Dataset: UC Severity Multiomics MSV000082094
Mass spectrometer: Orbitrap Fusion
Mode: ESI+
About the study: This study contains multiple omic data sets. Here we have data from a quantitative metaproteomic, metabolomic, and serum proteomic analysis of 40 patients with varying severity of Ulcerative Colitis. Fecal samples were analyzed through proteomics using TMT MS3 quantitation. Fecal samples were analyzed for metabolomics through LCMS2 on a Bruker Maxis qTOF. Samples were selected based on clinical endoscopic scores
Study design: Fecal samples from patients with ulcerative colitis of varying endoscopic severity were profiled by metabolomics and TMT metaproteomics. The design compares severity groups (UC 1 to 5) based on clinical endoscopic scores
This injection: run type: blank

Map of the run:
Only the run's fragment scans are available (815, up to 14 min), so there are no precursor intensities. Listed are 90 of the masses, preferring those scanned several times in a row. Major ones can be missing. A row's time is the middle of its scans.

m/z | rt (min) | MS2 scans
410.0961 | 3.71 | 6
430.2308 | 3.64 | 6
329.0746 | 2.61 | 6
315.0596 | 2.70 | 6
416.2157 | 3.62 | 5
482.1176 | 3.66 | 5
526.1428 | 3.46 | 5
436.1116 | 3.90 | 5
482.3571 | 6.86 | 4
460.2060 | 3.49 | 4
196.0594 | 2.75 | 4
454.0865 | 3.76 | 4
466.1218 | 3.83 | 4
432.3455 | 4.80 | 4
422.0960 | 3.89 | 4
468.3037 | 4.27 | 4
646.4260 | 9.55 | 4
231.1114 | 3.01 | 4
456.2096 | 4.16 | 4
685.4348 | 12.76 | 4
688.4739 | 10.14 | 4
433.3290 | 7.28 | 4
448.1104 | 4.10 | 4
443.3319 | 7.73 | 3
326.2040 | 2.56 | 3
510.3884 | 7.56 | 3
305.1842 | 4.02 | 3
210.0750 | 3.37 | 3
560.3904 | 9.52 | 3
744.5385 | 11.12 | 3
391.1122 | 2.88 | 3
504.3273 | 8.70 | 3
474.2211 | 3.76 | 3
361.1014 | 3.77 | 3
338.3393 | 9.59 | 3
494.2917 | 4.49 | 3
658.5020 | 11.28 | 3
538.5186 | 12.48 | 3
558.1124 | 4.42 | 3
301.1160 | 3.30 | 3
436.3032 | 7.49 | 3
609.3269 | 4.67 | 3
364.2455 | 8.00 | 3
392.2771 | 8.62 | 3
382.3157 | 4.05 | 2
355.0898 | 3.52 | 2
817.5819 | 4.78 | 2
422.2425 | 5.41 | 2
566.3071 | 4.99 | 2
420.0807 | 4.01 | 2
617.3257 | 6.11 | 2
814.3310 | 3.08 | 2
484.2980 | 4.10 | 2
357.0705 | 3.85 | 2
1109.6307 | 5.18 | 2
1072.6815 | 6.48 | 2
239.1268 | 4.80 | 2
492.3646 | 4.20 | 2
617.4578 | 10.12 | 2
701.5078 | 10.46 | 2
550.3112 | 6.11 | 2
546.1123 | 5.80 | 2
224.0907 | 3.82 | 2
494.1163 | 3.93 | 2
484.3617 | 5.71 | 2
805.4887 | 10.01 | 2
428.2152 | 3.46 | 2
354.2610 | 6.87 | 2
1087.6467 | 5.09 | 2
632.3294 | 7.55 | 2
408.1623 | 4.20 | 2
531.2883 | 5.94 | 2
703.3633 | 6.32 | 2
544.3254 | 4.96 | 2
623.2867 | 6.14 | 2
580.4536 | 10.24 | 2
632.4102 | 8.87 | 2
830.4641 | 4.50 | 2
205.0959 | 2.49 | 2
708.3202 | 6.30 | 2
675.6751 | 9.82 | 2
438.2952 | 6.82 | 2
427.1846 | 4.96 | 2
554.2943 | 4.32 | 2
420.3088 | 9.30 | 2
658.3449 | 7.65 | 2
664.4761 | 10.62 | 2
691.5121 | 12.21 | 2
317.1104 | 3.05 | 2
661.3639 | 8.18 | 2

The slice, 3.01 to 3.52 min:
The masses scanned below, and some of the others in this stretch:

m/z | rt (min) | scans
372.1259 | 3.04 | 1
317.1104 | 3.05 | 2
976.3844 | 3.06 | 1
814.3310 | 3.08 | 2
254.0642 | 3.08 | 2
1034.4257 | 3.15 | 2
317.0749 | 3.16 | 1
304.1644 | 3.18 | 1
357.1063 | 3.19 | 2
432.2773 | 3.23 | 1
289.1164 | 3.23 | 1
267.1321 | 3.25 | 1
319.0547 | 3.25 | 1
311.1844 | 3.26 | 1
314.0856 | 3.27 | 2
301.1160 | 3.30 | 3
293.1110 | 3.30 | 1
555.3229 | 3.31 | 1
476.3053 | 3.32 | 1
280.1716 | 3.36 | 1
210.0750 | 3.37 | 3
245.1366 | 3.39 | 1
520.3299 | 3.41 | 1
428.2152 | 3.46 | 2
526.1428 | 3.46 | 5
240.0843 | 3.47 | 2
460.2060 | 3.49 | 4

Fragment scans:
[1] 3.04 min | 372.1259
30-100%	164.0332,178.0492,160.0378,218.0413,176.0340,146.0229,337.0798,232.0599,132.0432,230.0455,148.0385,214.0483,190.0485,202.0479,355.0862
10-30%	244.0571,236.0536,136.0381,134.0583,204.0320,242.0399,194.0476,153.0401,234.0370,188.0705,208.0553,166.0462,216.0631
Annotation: Tentative composition C16H22NO9+. (p = 0.69).
Assigned peaks:
- 132.0432 C8H6NO+
- 134.0583 C8H8NO+
- 136.0381 C7H6NO2+
- 148.0385 C8H6NO2+
- 160.0378 C9H6NO2+
- 164.0332 C8H6NO3+
- 176.0340 C9H6NO3+
- 178.0492 C9H8NO3+
- 188.0705 C11H10NO2+
- 190.0485 C10H8NO3+
- 202.0479 C11H8NO3+
- 216.0631 C9H12O6+•
- 218.0413 C8H10O7+•
- 234.0370 C8H10O8+•
- 236.0536 C11H10NO5+
- 242.0399 C10H10O7+•
- 244.0571 C10H12O7+•

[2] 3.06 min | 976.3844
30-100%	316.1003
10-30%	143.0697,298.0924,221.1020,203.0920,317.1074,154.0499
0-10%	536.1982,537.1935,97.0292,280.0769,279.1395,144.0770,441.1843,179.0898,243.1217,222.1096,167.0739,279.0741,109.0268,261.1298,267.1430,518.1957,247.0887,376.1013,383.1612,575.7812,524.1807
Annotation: Small ions: 154.0499 C7H8NO3+, 97.0292 C5H5O2+. Formula: undetermined. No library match.

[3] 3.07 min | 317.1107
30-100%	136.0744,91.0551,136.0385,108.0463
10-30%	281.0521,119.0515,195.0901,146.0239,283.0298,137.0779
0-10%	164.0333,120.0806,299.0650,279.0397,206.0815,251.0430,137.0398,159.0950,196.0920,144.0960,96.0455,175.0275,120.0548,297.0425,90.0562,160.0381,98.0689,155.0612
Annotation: Tentative composition C16H17N2O5+. (p = 0.55).
Assigned peaks:
- 91.0551 C7H7+
- 120.0806 C8H10N+
- 136.0385 C7H6NO2+
- 136.0744 C8H10NO+
- 160.0381 C9H6NO2+
- 164.0333 C8H6NO3+
- 195.0901 C13H11N2+
- 206.0815 C11H12NO3+

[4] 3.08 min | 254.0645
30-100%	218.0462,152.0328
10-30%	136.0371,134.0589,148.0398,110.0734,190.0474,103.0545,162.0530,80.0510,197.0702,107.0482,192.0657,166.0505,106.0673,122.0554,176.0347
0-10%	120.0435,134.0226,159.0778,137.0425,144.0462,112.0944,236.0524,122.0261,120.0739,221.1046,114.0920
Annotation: Ion formula C11H12NO6+; adduct and structure open.

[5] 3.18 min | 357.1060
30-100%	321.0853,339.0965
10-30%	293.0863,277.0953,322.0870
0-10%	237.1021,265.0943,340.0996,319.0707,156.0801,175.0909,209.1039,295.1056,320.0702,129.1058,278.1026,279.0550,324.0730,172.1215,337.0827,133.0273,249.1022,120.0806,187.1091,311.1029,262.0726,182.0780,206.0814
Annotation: Likely formula C18H16N2O6 ([M+H]+, ion C18H17N2O6+). (p = 0.94).
Assigned peaks:
- 156.0801 C11H10N+
- 237.1021 C15H13N2O+
- 265.0943 C16H13N2O2+ (C2H4O4 lost)
- 277.0953 C17H13N2O2+ (CH4O4 lost)
- 293.0863 C14H15NO6+•
- 295.1056 C17H15N2O3+ (CH2O3 lost)
- 321.0853 C18H13N2O4+ (2 H2O lost)
- 339.0965 C18H15N2O5+ (H2O lost)
Possible structures for C18H16N2O6 [M+H]+ (probability):
- minocromil, CCCc1c2nc(C(=O)O)cc(NC)c2cc2c(=O)cc(C(=O)O)oc12: 6%
- CC1(C)C=Cc2cc(-c3c(C(=O)O)c(N)[nH]c(=O)c3C(=O)O)ccc2O1: 3%
- CCCCc1cc2c(=O)cc(C(=O)O)[nH]c2c2c(=O)cc(C(=O)O)[nH]c12: 3%
- none of these: 88%

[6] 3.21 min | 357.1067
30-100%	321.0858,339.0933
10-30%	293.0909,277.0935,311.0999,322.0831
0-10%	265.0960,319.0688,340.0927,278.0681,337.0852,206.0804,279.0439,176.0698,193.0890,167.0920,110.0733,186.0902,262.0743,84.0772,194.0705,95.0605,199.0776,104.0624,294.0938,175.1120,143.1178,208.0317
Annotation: Likely formula C18H16N2O6 ([M+H]+, ion C18H17N2O6+). (p = 0.94).
Assigned peaks:
- 176.0698 C10H10NO2+
- 206.0804 C11H12NO3+
- 265.0960 C16H13N2O2+ (C2H4O4 lost)
- 277.0935 C14H15NO5+•
- 293.0909 C17H13N2O3+ (CH2O2 + H2O lost)
- 311.0999 C17H15N2O4+ (CH2O2 lost)
- 321.0858 C18H13N2O4+ (2 H2O lost)
Possible structures for C18H16N2O6 [M+H]+ (probability):
- minocromil, CCCc1c2nc(C(=O)O)cc(NC)c2cc2c(=O)cc(C(=O)O)oc12: 6%
- CC1(C)C=Cc2cc(-c3c(C(=O)O)c(N)[nH]c(=O)c3C(=O)O)ccc2O1: 3%
- CCCCc1cc2c(=O)cc(C(=O)O)[nH]c2c2c(=O)cc(C(=O)O)[nH]c12: 3%
- none of these: 88%

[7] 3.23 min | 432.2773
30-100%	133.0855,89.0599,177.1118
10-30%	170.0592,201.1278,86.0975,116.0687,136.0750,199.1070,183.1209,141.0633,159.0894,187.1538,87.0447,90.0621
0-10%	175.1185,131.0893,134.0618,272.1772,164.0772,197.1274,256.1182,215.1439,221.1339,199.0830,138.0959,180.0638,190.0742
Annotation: Likely Nonaethylene glycol, OCCOCCOCCOCCOCCOCCOCCOCCOCCO (C18H38O10, [M+NH4]+). (p = 0.77). Likely class: Organooxygen compounds. This scan alone may not settle the call.
Assigned peaks:
- 87.0447 C4H7O2+
- 89.0599 C4H9O2+ (piece *CCOCCO)
- 133.0855 C6H13O3+ (piece *CCOCCOCCO)
- 170.0592 C11H8NO+
- 177.1118 C8H17O4+ (piece *CCOCCOCCOCCO)
- 180.0638 C9H10NO3+
- 201.1278 C14H17O+
Possible structures for C18H38O10 [M+NH4]+ (probability):
- Nonaethylene glycol, OCCOCCOCCOCCOCCOCCOCCOCCOCCO: 77%
- none of these: 23%

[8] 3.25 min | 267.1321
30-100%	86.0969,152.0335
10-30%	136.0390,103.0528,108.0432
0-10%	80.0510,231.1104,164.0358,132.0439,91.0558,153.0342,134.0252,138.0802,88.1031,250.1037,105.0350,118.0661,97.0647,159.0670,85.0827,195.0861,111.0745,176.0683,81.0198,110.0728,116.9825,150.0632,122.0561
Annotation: Tentative composition C13H19N2O4+. (p = 0.56).
Assigned peaks:
- 86.0969 C5H12N+
- 97.0647 C6H9O+
- 103.0528 C8H7+
- 108.0432 C6H6NO+
- 132.0439 C8H6NO+
- 136.0390 C7H6NO2+
- 152.0335 C7H6NO3+
- 231.1104 C13H15N2O2+ (2 H2O lost)

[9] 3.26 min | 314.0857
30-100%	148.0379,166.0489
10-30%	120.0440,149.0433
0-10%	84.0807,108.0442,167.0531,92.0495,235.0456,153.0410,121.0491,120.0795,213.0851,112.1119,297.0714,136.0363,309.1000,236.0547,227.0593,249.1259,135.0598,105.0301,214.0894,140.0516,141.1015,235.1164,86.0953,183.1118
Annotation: Likely formula C13H15NO8 ([M+H]+, ion C13H16NO8+). (p = 0.91).
Assigned peaks:
- 84.0807 C5H10N+
- 92.0495 C6H6N+
- 108.0442 C6H6NO+
- 120.0440 C7H6NO+
- 120.0795 C8H10N+
- 148.0379 C8H6NO2+
- 166.0489 C8H8NO3+
- 235.0456 C8H11O8+ (C5H5N lost)
- 236.0547 C11H10NO5+ (C2H6O3 lost)

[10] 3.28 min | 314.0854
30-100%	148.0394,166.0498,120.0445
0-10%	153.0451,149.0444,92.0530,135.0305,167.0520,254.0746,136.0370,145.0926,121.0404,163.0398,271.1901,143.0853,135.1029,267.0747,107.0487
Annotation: Likely formula C13H15NO8 ([M+H]+, ion C13H16NO8+). (p = 0.94).
Assigned peaks:
- 120.0445 C7H6NO+
- 148.0394 C8H6NO2+
- 166.0498 C8H8NO3+

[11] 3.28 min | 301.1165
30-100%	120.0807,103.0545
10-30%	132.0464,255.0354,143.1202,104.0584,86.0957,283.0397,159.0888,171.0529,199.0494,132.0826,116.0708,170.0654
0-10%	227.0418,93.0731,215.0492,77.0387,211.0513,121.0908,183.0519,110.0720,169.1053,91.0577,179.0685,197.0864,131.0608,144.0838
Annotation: Likely formula C16H16N2O4 ([M+H]+, ion C16H17N2O4+). (p = 0.80).
Assigned peaks:
- 77.0387 C6H5+
- 103.0545 C8H7+
- 116.0708 C5H10NO2+
- 120.0807 C8H10N+
- 131.0608 C8H7N2+
- 171.0529 C7H9NO4+•
- 179.0685 C10H11O3+
- 199.0494 C11H7N2O2+

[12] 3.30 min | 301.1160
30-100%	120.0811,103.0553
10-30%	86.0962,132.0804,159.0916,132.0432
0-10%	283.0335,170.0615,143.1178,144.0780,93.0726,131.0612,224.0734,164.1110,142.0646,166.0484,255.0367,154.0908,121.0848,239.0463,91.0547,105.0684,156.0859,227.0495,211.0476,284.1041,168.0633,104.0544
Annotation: Tentative composition C16H17N2O4+. (p = 0.62).
Assigned peaks:
- 91.0547 C7H7+
- 105.0684 C8H9+
- 120.0811 C8H10N+
- 132.0432 C8H6NO+
- 132.0804 C9H10N+
- 142.0646 C10H8N+
- 159.0916 C10H11N2+
- 166.0484 C8H8NO3+

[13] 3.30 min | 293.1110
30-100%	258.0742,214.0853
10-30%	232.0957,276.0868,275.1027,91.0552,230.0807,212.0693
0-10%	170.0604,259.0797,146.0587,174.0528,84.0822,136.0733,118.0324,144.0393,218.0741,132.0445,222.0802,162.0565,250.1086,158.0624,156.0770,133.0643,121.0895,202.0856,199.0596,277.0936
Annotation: Ion formula C14H17N2O5+; adduct and structure open. (p = 1.00).
Assigned peaks:
- 132.0445 C8H6NO+
- 133.0643 C9H9O+
- 146.0587 C9H8NO+
- 170.0604 C11H8NO+
- 199.0596 C9H11O5+ (C5H6N2 lost)
- 202.0856 C12H12NO2+ (C2H5NO3 lost)
- 212.0693 C13H10NO2+
- 214.0853 C13H12NO2+ (CH5NO3 lost)
- 230.0807 C13H12NO3+ (CH5NO2 lost)
- 232.0957 C13H14NO3+ (CH3NO2 lost)
- 258.0742 C14H12NO4+ (H2O + NH3 lost)
- 275.1027 C14H15N2O4+ (H2O lost)
- 276.0868 C14H14NO5+ (NH3 lost)

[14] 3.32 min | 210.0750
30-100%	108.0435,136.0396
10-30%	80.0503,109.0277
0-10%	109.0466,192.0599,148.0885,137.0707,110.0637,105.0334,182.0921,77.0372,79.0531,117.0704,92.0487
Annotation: Ion formula C10H12NO4+; adduct and structure open. (p = 1.00). Likely class: Benzene and substituted derivatives.
Assigned peaks:
- 77.0372 C6H5+
- 79.0531 C6H7+
- 80.0503 C5H6N+
- 92.0487 C6H6N+
- 105.0334 C7H5O+
- 108.0435 C6H6NO+
- 109.0277 C6H5O2+
- 117.0704 C9H9+ (CH3NO4 lost)
- 136.0396 C7H6NO2+ (C3H6O2 lost)

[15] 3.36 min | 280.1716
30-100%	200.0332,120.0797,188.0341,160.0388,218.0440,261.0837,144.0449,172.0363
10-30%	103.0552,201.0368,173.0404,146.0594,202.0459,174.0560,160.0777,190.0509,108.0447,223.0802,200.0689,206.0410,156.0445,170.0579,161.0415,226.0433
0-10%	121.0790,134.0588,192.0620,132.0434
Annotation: Small ions: 108.0447 C6H6NO+. Formula: undetermined. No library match.

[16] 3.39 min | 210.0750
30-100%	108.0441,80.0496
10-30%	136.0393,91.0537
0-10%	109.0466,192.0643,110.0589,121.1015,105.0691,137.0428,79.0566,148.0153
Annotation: Tentatively 2-hydroxy-5-(propanoylamino)benzoic acid, CCC(=O)Nc1ccc(O)c(C(=O)O)c1 (C10H11NO4, [M+H]+). (p = 0.59). Likely class: Benzene and substituted derivatives.
Assigned peaks:
- 80.0496 C5H6N+
- 91.0537 C7H7+
- 105.0691 C8H9+
- 108.0441 C6H6NO+
- 110.0589 C6H8NO+
- 136.0393 C7H6NO2+ (C3H6O2 lost)
- 192.0643 C10H10NO3+ (H2O lost)
Possible structures for C10H11NO4 [M+H]+ (probability):
- 2-hydroxy-5-(propanoylamino)benzoic acid, CCC(=O)Nc1ccc(O)c(C(=O)O)c1: 59%
- none of these: 41%

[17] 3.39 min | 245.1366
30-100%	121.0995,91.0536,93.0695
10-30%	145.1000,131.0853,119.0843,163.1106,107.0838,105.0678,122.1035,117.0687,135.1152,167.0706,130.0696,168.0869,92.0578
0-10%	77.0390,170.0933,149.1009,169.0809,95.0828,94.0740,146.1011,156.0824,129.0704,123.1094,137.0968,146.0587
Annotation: Likely formula C12H20O5 ([M+H]+, ion C12H21O5+). (p = 0.92).
Assigned peaks:
- 77.0390 C6H5+
- 91.0536 C7H7+
- 93.0695 C7H9+
- 117.0687 C9H9+
- 119.0843 C9H11+
- 121.0995 C9H13+
- 129.0704 C10H9+
- 131.0853 C10H11+
- 135.1152 C10H15+
- 145.1000 C11H13+
- 163.1106 C11H15O+
- 167.0706 C9H11O3+

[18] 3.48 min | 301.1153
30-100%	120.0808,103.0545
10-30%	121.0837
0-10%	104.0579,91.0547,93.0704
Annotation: Likely formula C16H16N2O4 ([M+H]+, ion C16H17N2O4+). (p = 0.97). Likely class: Carboxylic acids and derivatives.
Assigned peaks:
- 91.0547 C7H7+
- 103.0545 C8H7+
- 120.0808 C8H10N+
Possible structures for C16H16N2O4 [M+H]+ (probability):
- NC(Cc1ccccc1)C(=O)Nc1ccc(O)c(C(=O)O)c1 (in silico): 23%
- none of these: 77%

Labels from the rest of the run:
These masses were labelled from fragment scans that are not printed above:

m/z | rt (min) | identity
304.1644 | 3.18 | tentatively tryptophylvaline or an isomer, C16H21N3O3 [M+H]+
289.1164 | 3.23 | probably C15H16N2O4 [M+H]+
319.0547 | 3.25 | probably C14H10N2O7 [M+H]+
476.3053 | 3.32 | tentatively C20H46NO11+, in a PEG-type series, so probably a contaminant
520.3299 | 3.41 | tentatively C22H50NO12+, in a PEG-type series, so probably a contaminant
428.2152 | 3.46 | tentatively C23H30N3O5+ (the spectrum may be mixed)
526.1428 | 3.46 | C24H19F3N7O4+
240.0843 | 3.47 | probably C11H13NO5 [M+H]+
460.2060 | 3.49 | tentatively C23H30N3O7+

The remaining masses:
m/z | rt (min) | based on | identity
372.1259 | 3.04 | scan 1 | tentatively C16H22NO9+
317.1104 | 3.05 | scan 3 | tentatively C16H17N2O5+
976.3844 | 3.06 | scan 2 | not assigned
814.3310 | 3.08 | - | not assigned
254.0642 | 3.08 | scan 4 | probably C11H12NO6+
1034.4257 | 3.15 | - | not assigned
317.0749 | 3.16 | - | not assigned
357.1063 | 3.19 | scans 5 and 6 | probably C18H16N2O6 [M+H]+
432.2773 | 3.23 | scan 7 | likely Nonaethylene glycol, C18H38O10 [M+NH4]+, usually a lab contaminant
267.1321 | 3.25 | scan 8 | tentatively C13H19N2O4+
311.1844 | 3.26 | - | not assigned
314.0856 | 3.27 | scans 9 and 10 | probably C13H15NO8 [M+H]+
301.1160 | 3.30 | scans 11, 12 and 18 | probably C16H16N2O4 [M+H]+
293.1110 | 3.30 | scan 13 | C14H17N2O5+
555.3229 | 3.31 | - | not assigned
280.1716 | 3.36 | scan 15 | not assigned
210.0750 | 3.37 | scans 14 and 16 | tentatively 2-hydroxy-5-(propanoylamino)benzoic acid, C10H11NO4 [M+H]+
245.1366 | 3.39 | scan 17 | probably C12H20O5 [M+H]+